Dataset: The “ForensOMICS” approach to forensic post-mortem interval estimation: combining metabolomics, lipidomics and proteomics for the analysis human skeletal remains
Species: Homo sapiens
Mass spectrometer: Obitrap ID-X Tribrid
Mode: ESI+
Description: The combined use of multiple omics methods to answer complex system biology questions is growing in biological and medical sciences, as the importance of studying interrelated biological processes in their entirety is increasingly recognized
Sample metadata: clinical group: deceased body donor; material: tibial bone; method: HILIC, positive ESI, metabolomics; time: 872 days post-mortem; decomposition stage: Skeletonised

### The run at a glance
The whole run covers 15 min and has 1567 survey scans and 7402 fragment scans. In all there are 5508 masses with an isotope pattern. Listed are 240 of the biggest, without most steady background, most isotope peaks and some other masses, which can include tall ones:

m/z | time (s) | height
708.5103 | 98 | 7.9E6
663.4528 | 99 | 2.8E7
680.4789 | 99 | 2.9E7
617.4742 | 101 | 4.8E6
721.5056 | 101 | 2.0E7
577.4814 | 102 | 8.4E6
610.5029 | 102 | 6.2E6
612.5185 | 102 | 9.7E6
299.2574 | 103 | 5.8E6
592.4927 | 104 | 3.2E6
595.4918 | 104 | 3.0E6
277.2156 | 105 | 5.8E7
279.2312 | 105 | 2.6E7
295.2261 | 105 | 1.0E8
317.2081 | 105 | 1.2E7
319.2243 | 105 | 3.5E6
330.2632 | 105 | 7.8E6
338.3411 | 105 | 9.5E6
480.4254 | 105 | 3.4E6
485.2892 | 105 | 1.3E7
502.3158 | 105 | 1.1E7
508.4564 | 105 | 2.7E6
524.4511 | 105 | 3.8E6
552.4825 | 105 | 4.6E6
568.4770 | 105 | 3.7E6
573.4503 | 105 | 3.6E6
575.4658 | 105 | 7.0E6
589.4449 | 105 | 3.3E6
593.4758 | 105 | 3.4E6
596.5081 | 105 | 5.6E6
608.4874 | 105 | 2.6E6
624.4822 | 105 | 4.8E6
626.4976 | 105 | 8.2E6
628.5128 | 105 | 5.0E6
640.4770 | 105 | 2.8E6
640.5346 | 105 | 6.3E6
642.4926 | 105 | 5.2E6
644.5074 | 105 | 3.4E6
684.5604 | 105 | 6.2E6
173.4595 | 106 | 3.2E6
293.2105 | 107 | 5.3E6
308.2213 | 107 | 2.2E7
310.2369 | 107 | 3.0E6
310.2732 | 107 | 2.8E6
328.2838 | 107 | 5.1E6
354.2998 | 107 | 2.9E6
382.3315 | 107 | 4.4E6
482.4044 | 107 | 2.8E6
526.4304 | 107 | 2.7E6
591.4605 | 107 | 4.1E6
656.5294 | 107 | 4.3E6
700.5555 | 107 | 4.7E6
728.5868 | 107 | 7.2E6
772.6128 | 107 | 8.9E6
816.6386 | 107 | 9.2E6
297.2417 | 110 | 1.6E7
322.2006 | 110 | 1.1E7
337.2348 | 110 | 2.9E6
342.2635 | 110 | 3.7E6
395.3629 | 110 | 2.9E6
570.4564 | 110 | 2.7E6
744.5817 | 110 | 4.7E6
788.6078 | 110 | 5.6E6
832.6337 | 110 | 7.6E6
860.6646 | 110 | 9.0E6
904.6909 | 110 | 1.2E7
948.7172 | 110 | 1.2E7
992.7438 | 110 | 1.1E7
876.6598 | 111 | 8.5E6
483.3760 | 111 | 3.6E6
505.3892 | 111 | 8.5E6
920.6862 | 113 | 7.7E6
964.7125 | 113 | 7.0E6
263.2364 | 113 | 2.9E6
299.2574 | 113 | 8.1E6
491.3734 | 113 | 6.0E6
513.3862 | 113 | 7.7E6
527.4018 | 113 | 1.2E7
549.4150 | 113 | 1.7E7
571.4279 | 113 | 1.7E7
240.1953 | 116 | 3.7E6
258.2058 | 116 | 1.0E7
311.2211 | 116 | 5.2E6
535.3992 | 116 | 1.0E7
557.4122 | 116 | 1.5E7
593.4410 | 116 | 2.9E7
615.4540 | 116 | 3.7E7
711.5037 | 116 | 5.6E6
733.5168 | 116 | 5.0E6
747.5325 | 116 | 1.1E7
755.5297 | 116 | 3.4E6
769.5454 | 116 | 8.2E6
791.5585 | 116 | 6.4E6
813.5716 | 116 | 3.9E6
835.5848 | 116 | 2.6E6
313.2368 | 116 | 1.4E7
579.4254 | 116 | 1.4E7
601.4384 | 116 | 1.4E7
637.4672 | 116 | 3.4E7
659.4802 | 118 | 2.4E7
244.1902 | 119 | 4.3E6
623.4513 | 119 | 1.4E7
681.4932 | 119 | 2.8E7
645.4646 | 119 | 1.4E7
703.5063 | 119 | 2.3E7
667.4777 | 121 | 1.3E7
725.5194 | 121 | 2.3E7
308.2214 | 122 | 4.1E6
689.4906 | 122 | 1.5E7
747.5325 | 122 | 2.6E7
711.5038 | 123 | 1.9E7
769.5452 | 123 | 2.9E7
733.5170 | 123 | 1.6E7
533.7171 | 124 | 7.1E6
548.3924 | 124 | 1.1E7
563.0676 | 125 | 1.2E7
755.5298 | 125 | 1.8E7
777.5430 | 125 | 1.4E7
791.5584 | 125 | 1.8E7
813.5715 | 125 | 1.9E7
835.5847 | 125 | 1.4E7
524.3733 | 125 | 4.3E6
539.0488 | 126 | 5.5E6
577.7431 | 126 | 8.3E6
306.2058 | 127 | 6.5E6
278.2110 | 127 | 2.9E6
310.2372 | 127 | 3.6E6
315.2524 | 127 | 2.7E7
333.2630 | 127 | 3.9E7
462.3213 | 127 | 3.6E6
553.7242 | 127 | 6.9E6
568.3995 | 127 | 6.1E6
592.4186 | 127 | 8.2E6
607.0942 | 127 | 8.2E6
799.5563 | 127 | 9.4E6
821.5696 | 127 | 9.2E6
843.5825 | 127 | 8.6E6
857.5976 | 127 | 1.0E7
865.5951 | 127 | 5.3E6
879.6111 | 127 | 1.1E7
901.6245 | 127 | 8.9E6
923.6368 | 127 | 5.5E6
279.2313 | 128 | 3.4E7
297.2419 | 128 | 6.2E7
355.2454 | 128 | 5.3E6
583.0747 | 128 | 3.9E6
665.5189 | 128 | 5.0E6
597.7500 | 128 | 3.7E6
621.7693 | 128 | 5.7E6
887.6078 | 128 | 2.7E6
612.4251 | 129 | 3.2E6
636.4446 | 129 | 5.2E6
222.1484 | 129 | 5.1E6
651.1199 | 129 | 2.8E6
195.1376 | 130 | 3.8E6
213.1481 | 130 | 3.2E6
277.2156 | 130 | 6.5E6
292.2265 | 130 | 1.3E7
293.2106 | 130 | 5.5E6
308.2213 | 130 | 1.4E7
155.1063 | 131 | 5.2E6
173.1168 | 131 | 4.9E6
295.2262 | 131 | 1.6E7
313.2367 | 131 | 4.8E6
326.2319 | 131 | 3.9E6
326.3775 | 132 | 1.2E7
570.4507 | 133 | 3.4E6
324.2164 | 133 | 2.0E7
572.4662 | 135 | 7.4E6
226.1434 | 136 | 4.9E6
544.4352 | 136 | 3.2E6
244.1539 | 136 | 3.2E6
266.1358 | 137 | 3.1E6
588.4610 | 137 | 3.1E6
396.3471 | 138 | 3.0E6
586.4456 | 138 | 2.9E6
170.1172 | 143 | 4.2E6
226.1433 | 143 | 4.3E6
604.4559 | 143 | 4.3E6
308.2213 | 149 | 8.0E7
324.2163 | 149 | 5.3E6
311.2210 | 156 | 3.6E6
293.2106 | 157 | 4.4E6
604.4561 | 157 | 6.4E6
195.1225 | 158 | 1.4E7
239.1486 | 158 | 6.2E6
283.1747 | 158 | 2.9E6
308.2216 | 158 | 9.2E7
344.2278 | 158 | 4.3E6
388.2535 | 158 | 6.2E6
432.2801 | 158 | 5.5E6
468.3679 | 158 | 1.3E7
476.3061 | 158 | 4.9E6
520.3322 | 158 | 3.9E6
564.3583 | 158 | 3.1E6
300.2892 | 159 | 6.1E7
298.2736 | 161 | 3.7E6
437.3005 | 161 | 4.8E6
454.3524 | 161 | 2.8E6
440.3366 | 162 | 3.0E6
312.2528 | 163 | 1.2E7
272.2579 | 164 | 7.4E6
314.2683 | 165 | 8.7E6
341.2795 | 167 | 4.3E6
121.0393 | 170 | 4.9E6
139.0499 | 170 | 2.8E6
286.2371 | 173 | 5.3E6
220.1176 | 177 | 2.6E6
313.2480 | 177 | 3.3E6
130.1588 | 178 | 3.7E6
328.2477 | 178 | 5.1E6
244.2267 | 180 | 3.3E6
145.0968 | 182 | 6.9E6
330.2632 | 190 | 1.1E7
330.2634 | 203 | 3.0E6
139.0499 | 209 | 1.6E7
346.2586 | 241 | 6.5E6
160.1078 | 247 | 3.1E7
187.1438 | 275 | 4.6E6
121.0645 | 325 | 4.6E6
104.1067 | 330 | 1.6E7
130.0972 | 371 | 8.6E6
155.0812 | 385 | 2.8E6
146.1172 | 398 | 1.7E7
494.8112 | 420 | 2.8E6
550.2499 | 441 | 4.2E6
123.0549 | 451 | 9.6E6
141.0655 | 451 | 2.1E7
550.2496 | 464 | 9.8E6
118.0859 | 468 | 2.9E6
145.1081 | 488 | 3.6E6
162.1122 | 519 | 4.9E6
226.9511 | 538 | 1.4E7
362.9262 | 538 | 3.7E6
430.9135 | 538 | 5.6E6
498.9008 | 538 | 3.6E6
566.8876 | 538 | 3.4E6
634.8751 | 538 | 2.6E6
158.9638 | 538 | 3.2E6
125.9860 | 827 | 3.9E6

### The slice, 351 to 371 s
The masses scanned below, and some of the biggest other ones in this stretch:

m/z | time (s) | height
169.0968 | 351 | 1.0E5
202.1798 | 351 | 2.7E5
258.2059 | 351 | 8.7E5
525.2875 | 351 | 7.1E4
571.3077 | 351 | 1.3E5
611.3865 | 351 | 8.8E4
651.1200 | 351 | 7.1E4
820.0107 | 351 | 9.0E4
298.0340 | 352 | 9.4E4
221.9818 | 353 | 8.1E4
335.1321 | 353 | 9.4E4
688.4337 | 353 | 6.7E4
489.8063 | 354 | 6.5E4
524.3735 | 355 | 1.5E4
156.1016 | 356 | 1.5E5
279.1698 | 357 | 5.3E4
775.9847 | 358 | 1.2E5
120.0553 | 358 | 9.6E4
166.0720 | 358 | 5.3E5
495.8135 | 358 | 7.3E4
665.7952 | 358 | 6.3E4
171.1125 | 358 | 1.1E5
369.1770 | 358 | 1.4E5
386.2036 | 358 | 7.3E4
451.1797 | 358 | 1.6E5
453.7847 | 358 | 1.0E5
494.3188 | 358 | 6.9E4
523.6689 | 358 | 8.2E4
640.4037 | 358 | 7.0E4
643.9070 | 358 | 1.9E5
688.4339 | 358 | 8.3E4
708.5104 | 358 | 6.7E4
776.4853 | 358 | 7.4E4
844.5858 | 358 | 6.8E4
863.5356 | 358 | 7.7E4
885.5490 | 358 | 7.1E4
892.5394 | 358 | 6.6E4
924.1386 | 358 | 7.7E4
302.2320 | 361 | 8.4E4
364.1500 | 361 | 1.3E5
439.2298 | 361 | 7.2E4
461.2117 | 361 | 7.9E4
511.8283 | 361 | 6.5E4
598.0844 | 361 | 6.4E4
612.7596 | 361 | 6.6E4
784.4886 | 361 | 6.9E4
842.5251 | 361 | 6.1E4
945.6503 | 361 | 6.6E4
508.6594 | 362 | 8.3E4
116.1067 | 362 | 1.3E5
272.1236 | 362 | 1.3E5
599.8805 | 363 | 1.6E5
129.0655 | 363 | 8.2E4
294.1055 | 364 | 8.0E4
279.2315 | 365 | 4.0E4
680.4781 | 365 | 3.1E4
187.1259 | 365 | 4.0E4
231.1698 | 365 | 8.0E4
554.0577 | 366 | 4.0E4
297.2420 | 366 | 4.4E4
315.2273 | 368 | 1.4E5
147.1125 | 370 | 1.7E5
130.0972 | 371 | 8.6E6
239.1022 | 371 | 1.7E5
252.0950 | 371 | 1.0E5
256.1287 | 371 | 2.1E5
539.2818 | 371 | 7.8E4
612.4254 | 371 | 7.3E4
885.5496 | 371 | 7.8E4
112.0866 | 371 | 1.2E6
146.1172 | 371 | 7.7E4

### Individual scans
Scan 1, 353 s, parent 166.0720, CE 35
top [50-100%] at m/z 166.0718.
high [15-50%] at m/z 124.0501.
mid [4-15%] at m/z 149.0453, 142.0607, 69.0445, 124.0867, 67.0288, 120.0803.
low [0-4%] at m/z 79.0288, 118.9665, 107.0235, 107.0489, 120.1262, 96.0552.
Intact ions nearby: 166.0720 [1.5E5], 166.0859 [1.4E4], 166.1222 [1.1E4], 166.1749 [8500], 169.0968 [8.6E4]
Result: [M+H]+ of C6H7N5O. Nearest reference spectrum 7-MeG, Cn1cnc2[nH]c(=N)nc(O)c21; the fit is partial, so an isomer is as likely. (Organoheterocyclic compounds > Imidazopyrimidines).
Peak formulas, by exact mass:
- 67.0288: C3H3N2+ loss of C3H5N3O
- 69.0445: C3H5N2+ loss of C3H3N3O
- 79.0288: C4H3N2+ loss of C2H5N3O
- 96.0552: C4H6N3+ loss of C2H2N2O
- 107.0235: C5H3N2O+ loss of CH5N3
- 124.0501: C5H6N3O+ loss of CH2N2
- 149.0453: C6H5N4O+ loss of NH3
- 166.0718: precursor

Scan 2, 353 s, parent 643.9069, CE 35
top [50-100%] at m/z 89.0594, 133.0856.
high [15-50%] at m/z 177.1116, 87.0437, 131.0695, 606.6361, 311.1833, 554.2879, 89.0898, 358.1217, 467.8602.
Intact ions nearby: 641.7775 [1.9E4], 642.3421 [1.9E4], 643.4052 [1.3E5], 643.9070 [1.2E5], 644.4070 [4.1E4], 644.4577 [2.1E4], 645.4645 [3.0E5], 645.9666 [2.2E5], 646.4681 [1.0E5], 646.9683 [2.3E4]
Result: No formula scored well. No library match. The spectrum may be mixed.

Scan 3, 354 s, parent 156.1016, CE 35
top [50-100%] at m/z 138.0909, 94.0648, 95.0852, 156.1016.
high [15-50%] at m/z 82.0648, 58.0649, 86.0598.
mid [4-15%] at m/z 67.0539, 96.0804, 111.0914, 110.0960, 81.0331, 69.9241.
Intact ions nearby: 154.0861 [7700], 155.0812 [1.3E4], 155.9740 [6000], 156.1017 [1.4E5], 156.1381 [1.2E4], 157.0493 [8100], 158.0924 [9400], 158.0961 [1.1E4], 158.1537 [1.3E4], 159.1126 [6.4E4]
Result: Ion C8H14NO2+, likely [M+H]+ of C8H13NO2; structure open.
Chance of each structure for C8H13NO2 [M+H]+:
- 8-hydroxy-7-methyl-2,5,6,7-tetrahydro-1H-pyrrolizin-3-one, CC1CCN2C(=O)CCC12O 0.05
- 8-azabicyclo[3.2.1]octane-3-carboxylic acid, O=C(O)C1CC2CCC(C1)N2 0.03
- 8a-hydroxy-1,2,5,6,7,8-hexahydroindolizin-3-one, O=C1CCC2(O)CCCCN12 0.03
- not listed 0.89
Peak formulas, by exact mass:
- 58.0649: C3H8N+ loss of C5H6O2
- 67.0539: C5H7+ loss of C3H7NO2
- 81.0331: C5H5O+ loss of C3H9NO
- 82.0648: C5H8N+ loss of C3H6O2
- 86.0598: C4H8NO+ loss of C4H6O
- 94.0648: C6H8N+ loss of C2H6O2
- 95.0852: C7H11+ loss of CH3NO2
- 96.0804: C6H10N+ loss of C2H4O2
- 110.0960: C7H12N+ loss of CH2O2
- 138.0909: C8H12NO+ loss of H2O
- 156.1016: precursor

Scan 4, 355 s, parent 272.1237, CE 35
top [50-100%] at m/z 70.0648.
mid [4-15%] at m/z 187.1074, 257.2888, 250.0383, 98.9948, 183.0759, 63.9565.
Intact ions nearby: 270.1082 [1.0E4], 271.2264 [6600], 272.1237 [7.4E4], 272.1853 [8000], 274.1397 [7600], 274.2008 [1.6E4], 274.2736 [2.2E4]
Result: Ion C11H18N3O5+, likely [M+H]+ of C11H17N3O5; structure open. Class: Carboxylic acids and derivatives.
Chance of each structure for C11H17N3O5 [M+H]+:
- CC(NC(=O)C1CCCN1C(=O)CNC=O)C(=O)O (in silico) 0.15
- CC(NC(=O)CNC(=O)C1CCCN1C=O)C(=O)O (in silico) 0.05
- not listed 0.80
Peak formulas, by exact mass:
- 70.0648: C4H8N+
- 183.0759: C8H11N2O3+ loss of C3H7NO2
- 187.1074: C8H15N2O3+ loss of C3H3NO2

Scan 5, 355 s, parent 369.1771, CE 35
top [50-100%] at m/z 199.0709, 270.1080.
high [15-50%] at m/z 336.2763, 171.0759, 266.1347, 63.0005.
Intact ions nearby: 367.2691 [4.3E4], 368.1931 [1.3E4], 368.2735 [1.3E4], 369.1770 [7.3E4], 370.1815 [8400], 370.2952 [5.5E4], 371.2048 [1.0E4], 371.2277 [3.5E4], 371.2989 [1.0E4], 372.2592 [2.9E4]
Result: Ion formula probably C26H26P+. Possibly formed in the source. Some main peaks are unassigned, so the spectrum may be mixed.

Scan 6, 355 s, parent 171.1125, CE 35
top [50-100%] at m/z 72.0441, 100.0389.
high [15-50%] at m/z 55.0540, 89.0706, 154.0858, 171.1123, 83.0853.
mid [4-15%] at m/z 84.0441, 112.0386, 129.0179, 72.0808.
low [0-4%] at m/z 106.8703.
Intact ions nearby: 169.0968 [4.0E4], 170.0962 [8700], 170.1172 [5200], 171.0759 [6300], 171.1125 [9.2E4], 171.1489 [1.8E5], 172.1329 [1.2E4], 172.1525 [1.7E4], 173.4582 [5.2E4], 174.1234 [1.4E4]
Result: Ion C8H15N2O2+, likely [M+H]+ of C8H14N2O2; structure open. The spectrum may be mixed.
Peak formulas, by exact mass:
- 55.0540: C4H7+ loss of C4H8N2O2
- 72.0441: C3H6NO+ loss of C5H9NO
- 72.0808: C4H10N+ loss of C4H5NO2
- 83.0853: C6H11+ loss of C2H4N2O2
- 84.0441: C4H6NO+ loss of C4H9NO
- 89.0706: C3H9N2O+ loss of C5H6O
- 100.0389: C4H6NO2+ loss of C4H9N
- 112.0386: C5H6NO2+ loss of C3H9N
- 154.0858: C8H12NO2+ loss of NH3
- 171.1123: precursor

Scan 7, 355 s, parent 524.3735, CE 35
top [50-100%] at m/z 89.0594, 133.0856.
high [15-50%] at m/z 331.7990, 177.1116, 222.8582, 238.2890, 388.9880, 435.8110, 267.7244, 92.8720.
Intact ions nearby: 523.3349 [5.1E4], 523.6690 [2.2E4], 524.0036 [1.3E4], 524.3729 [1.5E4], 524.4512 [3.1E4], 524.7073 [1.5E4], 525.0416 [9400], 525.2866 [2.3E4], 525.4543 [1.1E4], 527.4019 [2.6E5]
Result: No formula scored well. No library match. The spectrum may be mixed.

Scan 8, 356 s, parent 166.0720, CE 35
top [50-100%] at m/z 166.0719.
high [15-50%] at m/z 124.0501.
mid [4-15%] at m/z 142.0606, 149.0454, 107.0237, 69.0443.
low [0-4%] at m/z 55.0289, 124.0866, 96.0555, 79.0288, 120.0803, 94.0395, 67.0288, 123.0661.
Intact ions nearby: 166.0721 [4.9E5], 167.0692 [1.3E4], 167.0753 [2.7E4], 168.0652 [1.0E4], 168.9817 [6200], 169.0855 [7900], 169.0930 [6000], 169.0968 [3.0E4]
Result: Tentatively 7-MeG, Cn1cnc2nc(N)nc(O)c21 (C6H7N5O, [M+H]+). Class: Imidazopyrimidines.
Chance of each structure for C6H7N5O [M+H]+:
- 7-MeG, Cn1cnc2nc(N)nc(O)c21 0.68
- 9-Methylguanine, Cn1cnc2c(O)nc(N)nc21 0.06
- not listed 0.26
Peak formulas, by exact mass:
- 55.0289: C2H3N2+ loss of C4H5N3O
- 67.0288: C3H3N2+ loss of C3H5N3O
- 69.0443: C3H5N2+ loss of C3H3N3O
- 79.0288: C4H3N2+ loss of C2H5N3O
- 94.0395: C4H4N3+ loss of C2H4N2O
- 96.0555: C4H6N3+ loss of C2H2N2O
- 107.0237: C5H3N2O+ loss of CH5N3
- 123.0661: C5H7N4+ loss of HNCO
- 124.0501: C5H6N3O+ loss of CH2N2
- 149.0454: C6H5N4O+ loss of NH3
- 166.0719: precursor

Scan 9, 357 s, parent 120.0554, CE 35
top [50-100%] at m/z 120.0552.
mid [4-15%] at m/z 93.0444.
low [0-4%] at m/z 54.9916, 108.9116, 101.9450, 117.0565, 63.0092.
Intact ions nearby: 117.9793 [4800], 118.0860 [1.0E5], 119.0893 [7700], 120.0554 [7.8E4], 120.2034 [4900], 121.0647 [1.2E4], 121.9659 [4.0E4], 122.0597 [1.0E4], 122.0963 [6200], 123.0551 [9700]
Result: Ion C6H6N3+, likely [M+H]+ of C6H5N3; structure open.

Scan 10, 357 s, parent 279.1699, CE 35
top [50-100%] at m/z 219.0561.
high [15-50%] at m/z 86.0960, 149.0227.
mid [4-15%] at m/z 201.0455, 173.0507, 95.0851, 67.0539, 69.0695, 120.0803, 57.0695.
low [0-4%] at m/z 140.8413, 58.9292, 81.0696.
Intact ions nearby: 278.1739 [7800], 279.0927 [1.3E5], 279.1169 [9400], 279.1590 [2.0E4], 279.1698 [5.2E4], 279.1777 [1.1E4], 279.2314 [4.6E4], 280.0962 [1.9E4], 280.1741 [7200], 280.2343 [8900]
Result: Ion C15H23N2O3+, likely [M+H]+ of C15H22N2O3; structure open. The spectrum may be mixed.

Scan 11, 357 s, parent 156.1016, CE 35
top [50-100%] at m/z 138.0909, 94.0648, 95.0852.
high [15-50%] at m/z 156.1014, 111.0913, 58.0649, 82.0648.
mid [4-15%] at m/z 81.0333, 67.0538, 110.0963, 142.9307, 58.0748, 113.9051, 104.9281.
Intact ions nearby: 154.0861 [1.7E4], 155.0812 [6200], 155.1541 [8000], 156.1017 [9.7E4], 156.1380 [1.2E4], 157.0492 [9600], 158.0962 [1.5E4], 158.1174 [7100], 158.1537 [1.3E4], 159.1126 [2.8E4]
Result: Ion C8H14NO2+, likely [M+H]+ of C8H13NO2; structure open.
Chance of each structure for C8H13NO2 [M+H]+:
- 8-hydroxy-7-methyl-2,5,6,7-tetrahydro-1H-pyrrolizin-3-one, CC1CCN2C(=O)CCC12O 0.05
- 8-azabicyclo[3.2.1]octane-3-carboxylic acid, O=C(O)C1CC2CCC(C1)N2 0.03
- 8a-hydroxy-1,2,5,6,7,8-hexahydroindolizin-3-one, O=C1CCC2(O)CCCCN12 0.03
- not listed 0.89
Peak formulas, by exact mass:
- 58.0649: C3H8N+ loss of C5H6O2
- 67.0538: C5H7+ loss of C3H7NO2
- 81.0333: C5H5O+ loss of C3H9NO
- 82.0648: C5H8N+ loss of C3H6O2
- 94.0648: C6H8N+ loss of C2H6O2
- 95.0852: C7H11+ loss of CH3NO2
- 110.0963: C7H12N+ loss of CH2O2
- 138.0909: C8H12NO+ loss of H2O
- 156.1014: precursor

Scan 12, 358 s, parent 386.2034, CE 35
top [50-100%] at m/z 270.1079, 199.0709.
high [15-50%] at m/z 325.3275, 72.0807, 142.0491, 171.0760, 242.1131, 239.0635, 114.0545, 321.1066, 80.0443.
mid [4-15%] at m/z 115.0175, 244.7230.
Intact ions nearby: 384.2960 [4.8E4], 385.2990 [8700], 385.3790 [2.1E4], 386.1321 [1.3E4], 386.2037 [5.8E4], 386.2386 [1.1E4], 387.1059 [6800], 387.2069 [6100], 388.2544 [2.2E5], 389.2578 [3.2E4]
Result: Ion formula probably C16H28N5O6+. Another ion of the same compound would help confirm this.
Peak formulas, by exact mass:
- 72.0807: C4H10N+
- 114.0545: C5H8NO2+
- 142.0491: C6H8NO3+
- 171.0760: C7H11N2O3+
- 199.0709: C8H11N2O4+ loss of C8H17N3O2
- 239.0635: C8H9N5O4+•
- 242.1131: C10H16N3O4+ loss of C6H12N2O2
- 270.1079: C11H16N3O5+ loss of C5H12N2O

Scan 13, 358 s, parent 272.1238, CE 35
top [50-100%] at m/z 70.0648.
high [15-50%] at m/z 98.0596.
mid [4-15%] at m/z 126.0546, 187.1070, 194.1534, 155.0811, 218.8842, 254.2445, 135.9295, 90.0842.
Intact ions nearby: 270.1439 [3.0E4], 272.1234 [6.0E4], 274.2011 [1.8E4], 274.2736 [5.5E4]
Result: Ion C11H18N3O5+, likely [M+H]+ of C11H17N3O5; structure open. Class: Carboxylic acids and derivatives.
Chance of each structure for C11H17N3O5 [M+H]+:
- CC(NC(=O)C1CCCN1C(=O)CNC=O)C(=O)O (in silico) 0.15
- CC(NC(=O)CNC(=O)C1CCCN1C=O)C(=O)O (in silico) 0.05
- not listed 0.80
Peak formulas, by exact mass:
- 70.0648: C4H8N+
- 98.0596: C5H8NO+ loss of C6H10N2O4
- 126.0546: C6H8NO2+ loss of C5H10N2O3
- 155.0811: C7H11N2O2+ loss of C4H7NO3
- 187.1070: C8H15N2O3+ loss of C3H3NO2

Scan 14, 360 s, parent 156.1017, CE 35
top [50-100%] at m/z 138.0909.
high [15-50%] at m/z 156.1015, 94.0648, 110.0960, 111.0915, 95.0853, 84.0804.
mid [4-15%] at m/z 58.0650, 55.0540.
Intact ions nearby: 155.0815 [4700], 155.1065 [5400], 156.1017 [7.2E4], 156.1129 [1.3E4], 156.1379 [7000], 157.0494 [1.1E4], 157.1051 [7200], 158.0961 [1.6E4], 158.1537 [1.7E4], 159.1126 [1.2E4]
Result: Ion C8H14NO2+, likely [M+H]+ of C8H13NO2; structure open.
Chance of each structure for C8H13NO2 [M+H]+:
- 8-hydroxy-7-methyl-2,5,6,7-tetrahydro-1H-pyrrolizin-3-one, CC1CCN2C(=O)CCC12O 0.05
- 8-azabicyclo[3.2.1]octane-3-carboxylic acid, O=C(O)C1CC2CCC(C1)N2 0.03
- 8a-hydroxy-1,2,5,6,7,8-hexahydroindolizin-3-one, O=C1CCC2(O)CCCCN12 0.03
- not listed 0.89
Peak formulas, by exact mass:
- 55.0540: C4H7+ loss of C4H7NO2
- 58.0650: C3H8N+ loss of C5H6O2
- 84.0804: C5H10N+ loss of C3H4O2
- 94.0648: C6H8N+ loss of C2H6O2
- 95.0853: C7H11+ loss of CH3NO2
- 110.0960: C7H12N+ loss of CH2O2
- 138.0909: C8H12NO+ loss of H2O
- 156.1015: precursor

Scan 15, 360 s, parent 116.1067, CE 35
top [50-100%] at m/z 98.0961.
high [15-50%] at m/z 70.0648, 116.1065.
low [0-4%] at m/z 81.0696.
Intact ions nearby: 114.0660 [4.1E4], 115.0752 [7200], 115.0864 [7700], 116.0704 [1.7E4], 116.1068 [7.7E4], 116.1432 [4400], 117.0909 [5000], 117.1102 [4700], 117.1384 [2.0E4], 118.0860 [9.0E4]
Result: Ion formula C6H14NO+; adduct and structure open.
Peak formulas, by exact mass:
- 70.0648: C4H8N+ loss of C2H6O
- 98.0961: C6H12N+ loss of H2O
- 116.1065: precursor

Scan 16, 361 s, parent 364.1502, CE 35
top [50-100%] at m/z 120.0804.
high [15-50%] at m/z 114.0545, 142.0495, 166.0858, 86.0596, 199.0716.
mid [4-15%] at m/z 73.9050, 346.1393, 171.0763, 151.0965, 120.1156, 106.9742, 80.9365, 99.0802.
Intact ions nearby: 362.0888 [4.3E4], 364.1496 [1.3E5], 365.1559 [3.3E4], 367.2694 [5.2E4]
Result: Ion C17H22N3O6+, likely [M+H]+ of C17H21N3O6; structure open.
Chance of each structure for C17H21N3O6 [M+H]+:
- O=CN1CC(O)CC1C(=O)NCC(=O)NC(Cc1ccccc1)C(=O)O (in silico) 0.19
- not listed 0.81
Peak formulas, by exact mass:
- 86.0596: C4H8NO+
- 99.0802: C6H11O+
- 114.0545: C5H8NO2+
- 120.0804: C8H10N+
- 142.0495: C6H8NO3+
- 151.0965: C6H15O4+
- 166.0858: C9H12NO2+ loss of C8H10N2O4
- 171.0763: C7H11N2O3+ loss of C10H11NO3
- 346.1393: C17H20N3O5+ loss of H2O

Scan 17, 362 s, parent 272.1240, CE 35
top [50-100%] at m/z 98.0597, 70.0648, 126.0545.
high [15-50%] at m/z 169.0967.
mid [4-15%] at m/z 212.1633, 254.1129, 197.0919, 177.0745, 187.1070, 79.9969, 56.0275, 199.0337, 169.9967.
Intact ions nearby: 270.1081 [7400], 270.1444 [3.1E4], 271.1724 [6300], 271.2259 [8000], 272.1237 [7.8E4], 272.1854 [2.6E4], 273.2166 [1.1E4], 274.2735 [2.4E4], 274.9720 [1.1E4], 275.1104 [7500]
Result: Ion C11H18N3O5+, likely [M+H]+ of C11H17N3O5; structure open. Class: Carboxylic acids and derivatives.
Chance of each structure for C11H17N3O5 [M+H]+:
- CC(NC(=O)C1CCCN1C=O)C(=O)NCC(=O)O (in silico) 0.21
- not listed 0.79
Peak formulas, by exact mass:
- 70.0648: C4H8N+
- 98.0597: C5H8NO+ loss of C6H10N2O4
- 126.0545: C6H8NO2+ loss of C5H10N2O3
- 169.0967: C8H13N2O2+ loss of C3H5NO3
- 177.0745: C7H13O5+ loss of C4H5N3
- 187.1070: C8H15N2O3+ loss of C3H3NO2
- 197.0919: C9H13N2O3+ loss of C2H5NO2
- 199.0337: C7H7N2O5+ loss of C4H11N
- 254.1129: C11H16N3O4+ loss of H2O

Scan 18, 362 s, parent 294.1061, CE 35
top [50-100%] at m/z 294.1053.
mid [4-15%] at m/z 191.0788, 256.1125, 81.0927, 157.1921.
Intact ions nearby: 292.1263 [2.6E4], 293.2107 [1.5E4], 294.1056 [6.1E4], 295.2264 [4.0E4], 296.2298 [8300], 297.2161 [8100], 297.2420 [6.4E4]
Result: Appears at about the same time as scan 4, and together they fit one molecule, C11H17N3O5, as [M+H]+ there and [M+Na]+ here. The ion is then C11H17N3NaO5+.

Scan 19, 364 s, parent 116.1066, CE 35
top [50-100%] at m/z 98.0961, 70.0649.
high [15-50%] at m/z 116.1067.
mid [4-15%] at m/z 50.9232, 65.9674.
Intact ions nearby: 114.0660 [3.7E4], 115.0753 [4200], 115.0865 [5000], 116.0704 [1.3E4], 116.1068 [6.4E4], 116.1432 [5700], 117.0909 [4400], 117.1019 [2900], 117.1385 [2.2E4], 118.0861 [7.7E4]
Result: Ion formula C6H14NO+; adduct and structure open.
Peak formulas, by exact mass:
- 70.0649: C4H8N+ loss of C2H6O
- 98.0961: C6H12N+ loss of H2O
- 116.1067: precursor

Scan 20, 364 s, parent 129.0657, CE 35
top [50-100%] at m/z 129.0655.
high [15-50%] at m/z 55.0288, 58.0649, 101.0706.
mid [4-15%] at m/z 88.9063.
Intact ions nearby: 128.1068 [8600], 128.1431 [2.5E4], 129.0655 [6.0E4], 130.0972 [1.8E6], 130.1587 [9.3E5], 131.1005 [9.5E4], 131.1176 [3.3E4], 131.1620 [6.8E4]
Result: Ion C5H9N2O2+, likely [M+H]+ of C5H8N2O2; structure open.
Chance of each structure for C5H8N2O2 [M+H]+:
- 5,5-Dimethylhydantoin, CC1(C)NC(=O)NC1=O 0.48
- not listed 0.52
Peak formulas, by exact mass:
- 55.0288: C2H3N2+ loss of C3H6O2
- 58.0649: C3H8N+ loss of C2HNO2
- 101.0706: C4H9N2O+ loss of CO
- 129.0655: precursor

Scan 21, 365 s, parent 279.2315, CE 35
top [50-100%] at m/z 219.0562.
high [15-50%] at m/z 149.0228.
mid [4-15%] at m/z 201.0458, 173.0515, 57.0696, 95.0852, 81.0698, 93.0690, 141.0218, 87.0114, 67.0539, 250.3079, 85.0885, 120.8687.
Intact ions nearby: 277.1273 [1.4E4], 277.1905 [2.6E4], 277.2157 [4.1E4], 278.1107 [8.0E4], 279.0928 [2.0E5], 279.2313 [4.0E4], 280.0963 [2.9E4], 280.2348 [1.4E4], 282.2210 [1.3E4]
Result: Ion formula C18H31O2+; adduct and structure open. Another ion of the same compound would help confirm this. The spectrum may be mixed.

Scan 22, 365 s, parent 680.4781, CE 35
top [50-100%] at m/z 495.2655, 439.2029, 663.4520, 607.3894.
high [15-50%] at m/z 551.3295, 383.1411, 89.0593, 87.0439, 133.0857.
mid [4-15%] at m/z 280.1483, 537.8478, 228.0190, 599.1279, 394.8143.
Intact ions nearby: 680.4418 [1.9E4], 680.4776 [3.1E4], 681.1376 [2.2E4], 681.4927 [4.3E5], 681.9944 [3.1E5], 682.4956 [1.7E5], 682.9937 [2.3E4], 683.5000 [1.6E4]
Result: Ion C42H67NO4P+, likely [M+NH4]+ of C42H63O4P; structure open. Class: Organic phosphoric acids and derivatives.
Peak formulas, by exact mass:
- 439.2029: C26H32O4P+
- 495.2655: C30H40O4P+ loss of C12H27N
- 607.3894: C38H56O4P+ loss of C4H11N
- 663.4520: C42H64O4P+ loss of NH3

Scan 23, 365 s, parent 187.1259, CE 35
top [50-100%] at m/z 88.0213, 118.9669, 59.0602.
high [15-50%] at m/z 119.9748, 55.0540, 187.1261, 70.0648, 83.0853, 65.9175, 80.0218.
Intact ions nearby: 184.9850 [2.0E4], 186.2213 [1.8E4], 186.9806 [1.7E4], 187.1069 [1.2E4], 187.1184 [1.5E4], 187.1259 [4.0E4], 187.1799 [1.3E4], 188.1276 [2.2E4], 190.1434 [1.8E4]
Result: No formula scored well. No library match. The spectrum may be mixed.

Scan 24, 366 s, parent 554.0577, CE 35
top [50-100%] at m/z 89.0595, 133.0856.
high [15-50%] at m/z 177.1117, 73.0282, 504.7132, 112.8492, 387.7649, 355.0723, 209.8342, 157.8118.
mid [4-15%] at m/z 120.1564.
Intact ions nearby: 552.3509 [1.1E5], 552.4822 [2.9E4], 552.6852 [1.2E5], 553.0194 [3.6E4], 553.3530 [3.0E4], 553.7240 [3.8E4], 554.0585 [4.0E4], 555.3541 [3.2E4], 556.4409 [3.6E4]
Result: No formula scored well. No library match.

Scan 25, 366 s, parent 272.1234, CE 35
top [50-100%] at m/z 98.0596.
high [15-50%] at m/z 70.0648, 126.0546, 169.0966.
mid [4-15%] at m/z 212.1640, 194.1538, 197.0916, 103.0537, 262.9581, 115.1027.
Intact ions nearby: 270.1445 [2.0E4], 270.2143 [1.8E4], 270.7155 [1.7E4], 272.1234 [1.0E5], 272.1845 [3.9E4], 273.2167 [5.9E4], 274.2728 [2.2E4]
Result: Ion C11H18N3O5+, likely [M+H]+ of C11H17N3O5; structure open. Class: Carboxylic acids and derivatives.
Chance of each structure for C11H17N3O5 [M+H]+:
- CC(NC(=O)C1CCCN1C=O)C(=O)NCC(=O)O (in silico) 0.21
- not listed 0.79
Peak formulas, by exact mass:
- 70.0648: C4H8N+
- 98.0596: C5H8NO+ loss of C6H10N2O4
- 103.0537: C8H7+ loss of C3H11N3O5
- 126.0546: C6H8NO2+ loss of C5H10N2O3
- 169.0966: C8H13N2O2+ loss of C3H5NO3
- 197.0916: C9H13N2O3+ loss of C2H5NO2

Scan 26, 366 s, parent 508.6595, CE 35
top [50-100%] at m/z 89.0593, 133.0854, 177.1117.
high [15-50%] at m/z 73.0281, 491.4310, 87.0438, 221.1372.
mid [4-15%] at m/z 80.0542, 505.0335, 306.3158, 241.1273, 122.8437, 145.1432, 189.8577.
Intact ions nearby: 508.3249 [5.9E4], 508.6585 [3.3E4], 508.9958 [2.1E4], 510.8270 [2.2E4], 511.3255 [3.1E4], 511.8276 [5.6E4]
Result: No formula scored well. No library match. The spectrum may be mixed.

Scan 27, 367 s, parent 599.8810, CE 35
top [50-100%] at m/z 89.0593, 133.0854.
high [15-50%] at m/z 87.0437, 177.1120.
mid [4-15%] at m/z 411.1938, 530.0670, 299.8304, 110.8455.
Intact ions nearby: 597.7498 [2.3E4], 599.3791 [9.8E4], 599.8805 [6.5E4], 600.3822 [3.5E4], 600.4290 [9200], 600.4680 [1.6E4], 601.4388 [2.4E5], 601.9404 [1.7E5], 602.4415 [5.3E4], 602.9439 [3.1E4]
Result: No formula scored well. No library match. The spectrum may be mixed.

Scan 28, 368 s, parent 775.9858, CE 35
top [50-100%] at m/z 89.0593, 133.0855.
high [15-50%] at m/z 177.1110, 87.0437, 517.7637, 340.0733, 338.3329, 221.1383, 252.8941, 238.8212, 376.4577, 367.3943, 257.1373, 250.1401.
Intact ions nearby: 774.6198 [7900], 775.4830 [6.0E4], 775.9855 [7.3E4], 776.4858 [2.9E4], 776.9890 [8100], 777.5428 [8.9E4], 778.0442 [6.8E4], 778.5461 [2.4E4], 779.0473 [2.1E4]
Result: No formula scored well. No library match. The spectrum may be mixed.

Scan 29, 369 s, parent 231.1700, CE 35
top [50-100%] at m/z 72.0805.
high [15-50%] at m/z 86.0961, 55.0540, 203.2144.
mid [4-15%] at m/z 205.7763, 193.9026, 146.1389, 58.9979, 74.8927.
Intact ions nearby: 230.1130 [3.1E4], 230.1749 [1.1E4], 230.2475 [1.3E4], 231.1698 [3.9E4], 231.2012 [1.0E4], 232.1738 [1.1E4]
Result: Ion C11H23N2O3+, likely [M+H]+ of C11H22N2O3; structure open. Class: Carboxylic acids and derivatives. This scan alone may not settle the call.
Peak formulas, by exact mass:
- 55.0540: C4H7+ loss of C7H16N2O3
- 72.0805: C4H10N+ loss of C7H13NO3
- 86.0961: C5H12N+ loss of C6H11NO3

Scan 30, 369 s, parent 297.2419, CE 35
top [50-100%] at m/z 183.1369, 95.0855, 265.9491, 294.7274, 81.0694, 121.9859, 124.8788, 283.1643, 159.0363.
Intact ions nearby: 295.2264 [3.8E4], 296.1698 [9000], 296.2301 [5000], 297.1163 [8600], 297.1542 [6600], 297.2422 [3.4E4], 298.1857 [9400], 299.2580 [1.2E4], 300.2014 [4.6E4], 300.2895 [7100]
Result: Ion formula probably C18H33O3+. Some main peaks are unassigned, so the spectrum may be mixed.

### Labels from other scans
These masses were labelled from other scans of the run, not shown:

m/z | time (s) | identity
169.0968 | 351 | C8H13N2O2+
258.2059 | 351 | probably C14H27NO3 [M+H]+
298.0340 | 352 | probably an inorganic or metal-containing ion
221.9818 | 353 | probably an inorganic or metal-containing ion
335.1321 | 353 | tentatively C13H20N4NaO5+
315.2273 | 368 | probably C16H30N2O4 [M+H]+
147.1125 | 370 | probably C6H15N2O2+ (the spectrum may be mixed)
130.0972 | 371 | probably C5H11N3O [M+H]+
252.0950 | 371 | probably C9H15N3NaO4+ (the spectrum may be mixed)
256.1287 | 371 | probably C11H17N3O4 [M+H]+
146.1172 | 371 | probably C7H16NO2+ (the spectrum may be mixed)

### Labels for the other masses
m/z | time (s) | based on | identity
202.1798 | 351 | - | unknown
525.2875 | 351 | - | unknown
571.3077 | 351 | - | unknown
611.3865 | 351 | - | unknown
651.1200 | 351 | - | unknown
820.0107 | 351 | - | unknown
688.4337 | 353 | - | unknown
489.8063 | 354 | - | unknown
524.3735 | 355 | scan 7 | unknown
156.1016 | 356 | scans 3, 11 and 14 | probably C8H13NO2 [M+H]+
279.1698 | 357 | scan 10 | probably C15H22N2O3 [M+H]+ (the spectrum may be mixed)
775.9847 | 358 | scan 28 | unknown
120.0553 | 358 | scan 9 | probably C6H5N3 [M+H]+
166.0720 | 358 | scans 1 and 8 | tentatively 7-MeG or an isomer, C6H7N5O [M+H]+
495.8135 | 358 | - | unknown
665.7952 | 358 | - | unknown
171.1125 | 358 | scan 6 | probably C8H14N2O2 [M+H]+ (the spectrum may be mixed)
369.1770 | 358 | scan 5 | tentatively C26H26P+ (the spectrum may be mixed)
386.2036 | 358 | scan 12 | tentatively C16H28N5O6+
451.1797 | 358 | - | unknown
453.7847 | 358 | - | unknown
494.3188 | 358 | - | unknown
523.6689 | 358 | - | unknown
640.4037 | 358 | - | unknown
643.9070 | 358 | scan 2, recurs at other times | unknown (perhaps background, or a peak's tail)
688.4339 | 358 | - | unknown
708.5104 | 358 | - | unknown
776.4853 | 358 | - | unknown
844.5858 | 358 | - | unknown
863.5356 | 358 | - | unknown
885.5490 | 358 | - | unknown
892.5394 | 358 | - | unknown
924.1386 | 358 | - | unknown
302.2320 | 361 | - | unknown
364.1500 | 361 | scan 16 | probably C17H21N3O6 [M+H]+
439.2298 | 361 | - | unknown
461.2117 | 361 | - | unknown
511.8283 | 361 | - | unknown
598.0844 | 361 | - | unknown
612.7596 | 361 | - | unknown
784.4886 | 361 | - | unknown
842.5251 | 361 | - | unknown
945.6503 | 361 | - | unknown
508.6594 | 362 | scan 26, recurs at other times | unknown (perhaps background, or a peak's tail)
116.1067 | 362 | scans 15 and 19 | C6H14NO+
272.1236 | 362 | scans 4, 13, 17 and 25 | probably C11H17N3O5 [M+H]+
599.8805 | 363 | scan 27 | unknown
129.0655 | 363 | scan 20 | probably C5H8N2O2 [M+H]+
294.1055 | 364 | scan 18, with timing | probably [M+Na]+ of the molecule that gives 272.1236 (C11H17N3O5)
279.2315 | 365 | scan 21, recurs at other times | probably C18H31O2+ (the spectrum may be mixed) (perhaps background, or a peak's tail)
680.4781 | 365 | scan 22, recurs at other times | probably C42H63O4P [M+NH4]+ (perhaps background, or a peak's tail)
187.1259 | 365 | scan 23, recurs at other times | unknown (perhaps background, or a peak's tail)
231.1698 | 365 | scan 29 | probably C11H22N2O3 [M+H]+
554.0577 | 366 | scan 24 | unknown
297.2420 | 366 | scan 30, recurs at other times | tentatively C18H33O3+ (the spectrum may be mixed) (perhaps background, or a peak's tail)
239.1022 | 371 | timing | probably [M+H-NH3]+ of the molecule that gives 256.1287 (C11H17N3O4)
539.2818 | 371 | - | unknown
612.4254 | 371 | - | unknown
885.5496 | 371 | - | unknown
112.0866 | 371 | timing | probably [M+H-H2O]+ of the molecule that gives 130.0972 (C5H11N3O)

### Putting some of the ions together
- At 362 s, 2 masses probably come from one molecule, C11H17N3O5: 272.1236 [M+H]+ and 294.1055 [M+Na]+.
- At 371 s, 2 masses probably come from one molecule, C5H11N3O: 130.0972 [M+H]+ and 112.0866 [M+H-H2O]+.
- At 371 s, 2 masses probably come from one molecule, C11H17N3O4: 256.1287 [M+H]+ and 239.1022 [M+H-NH3]+.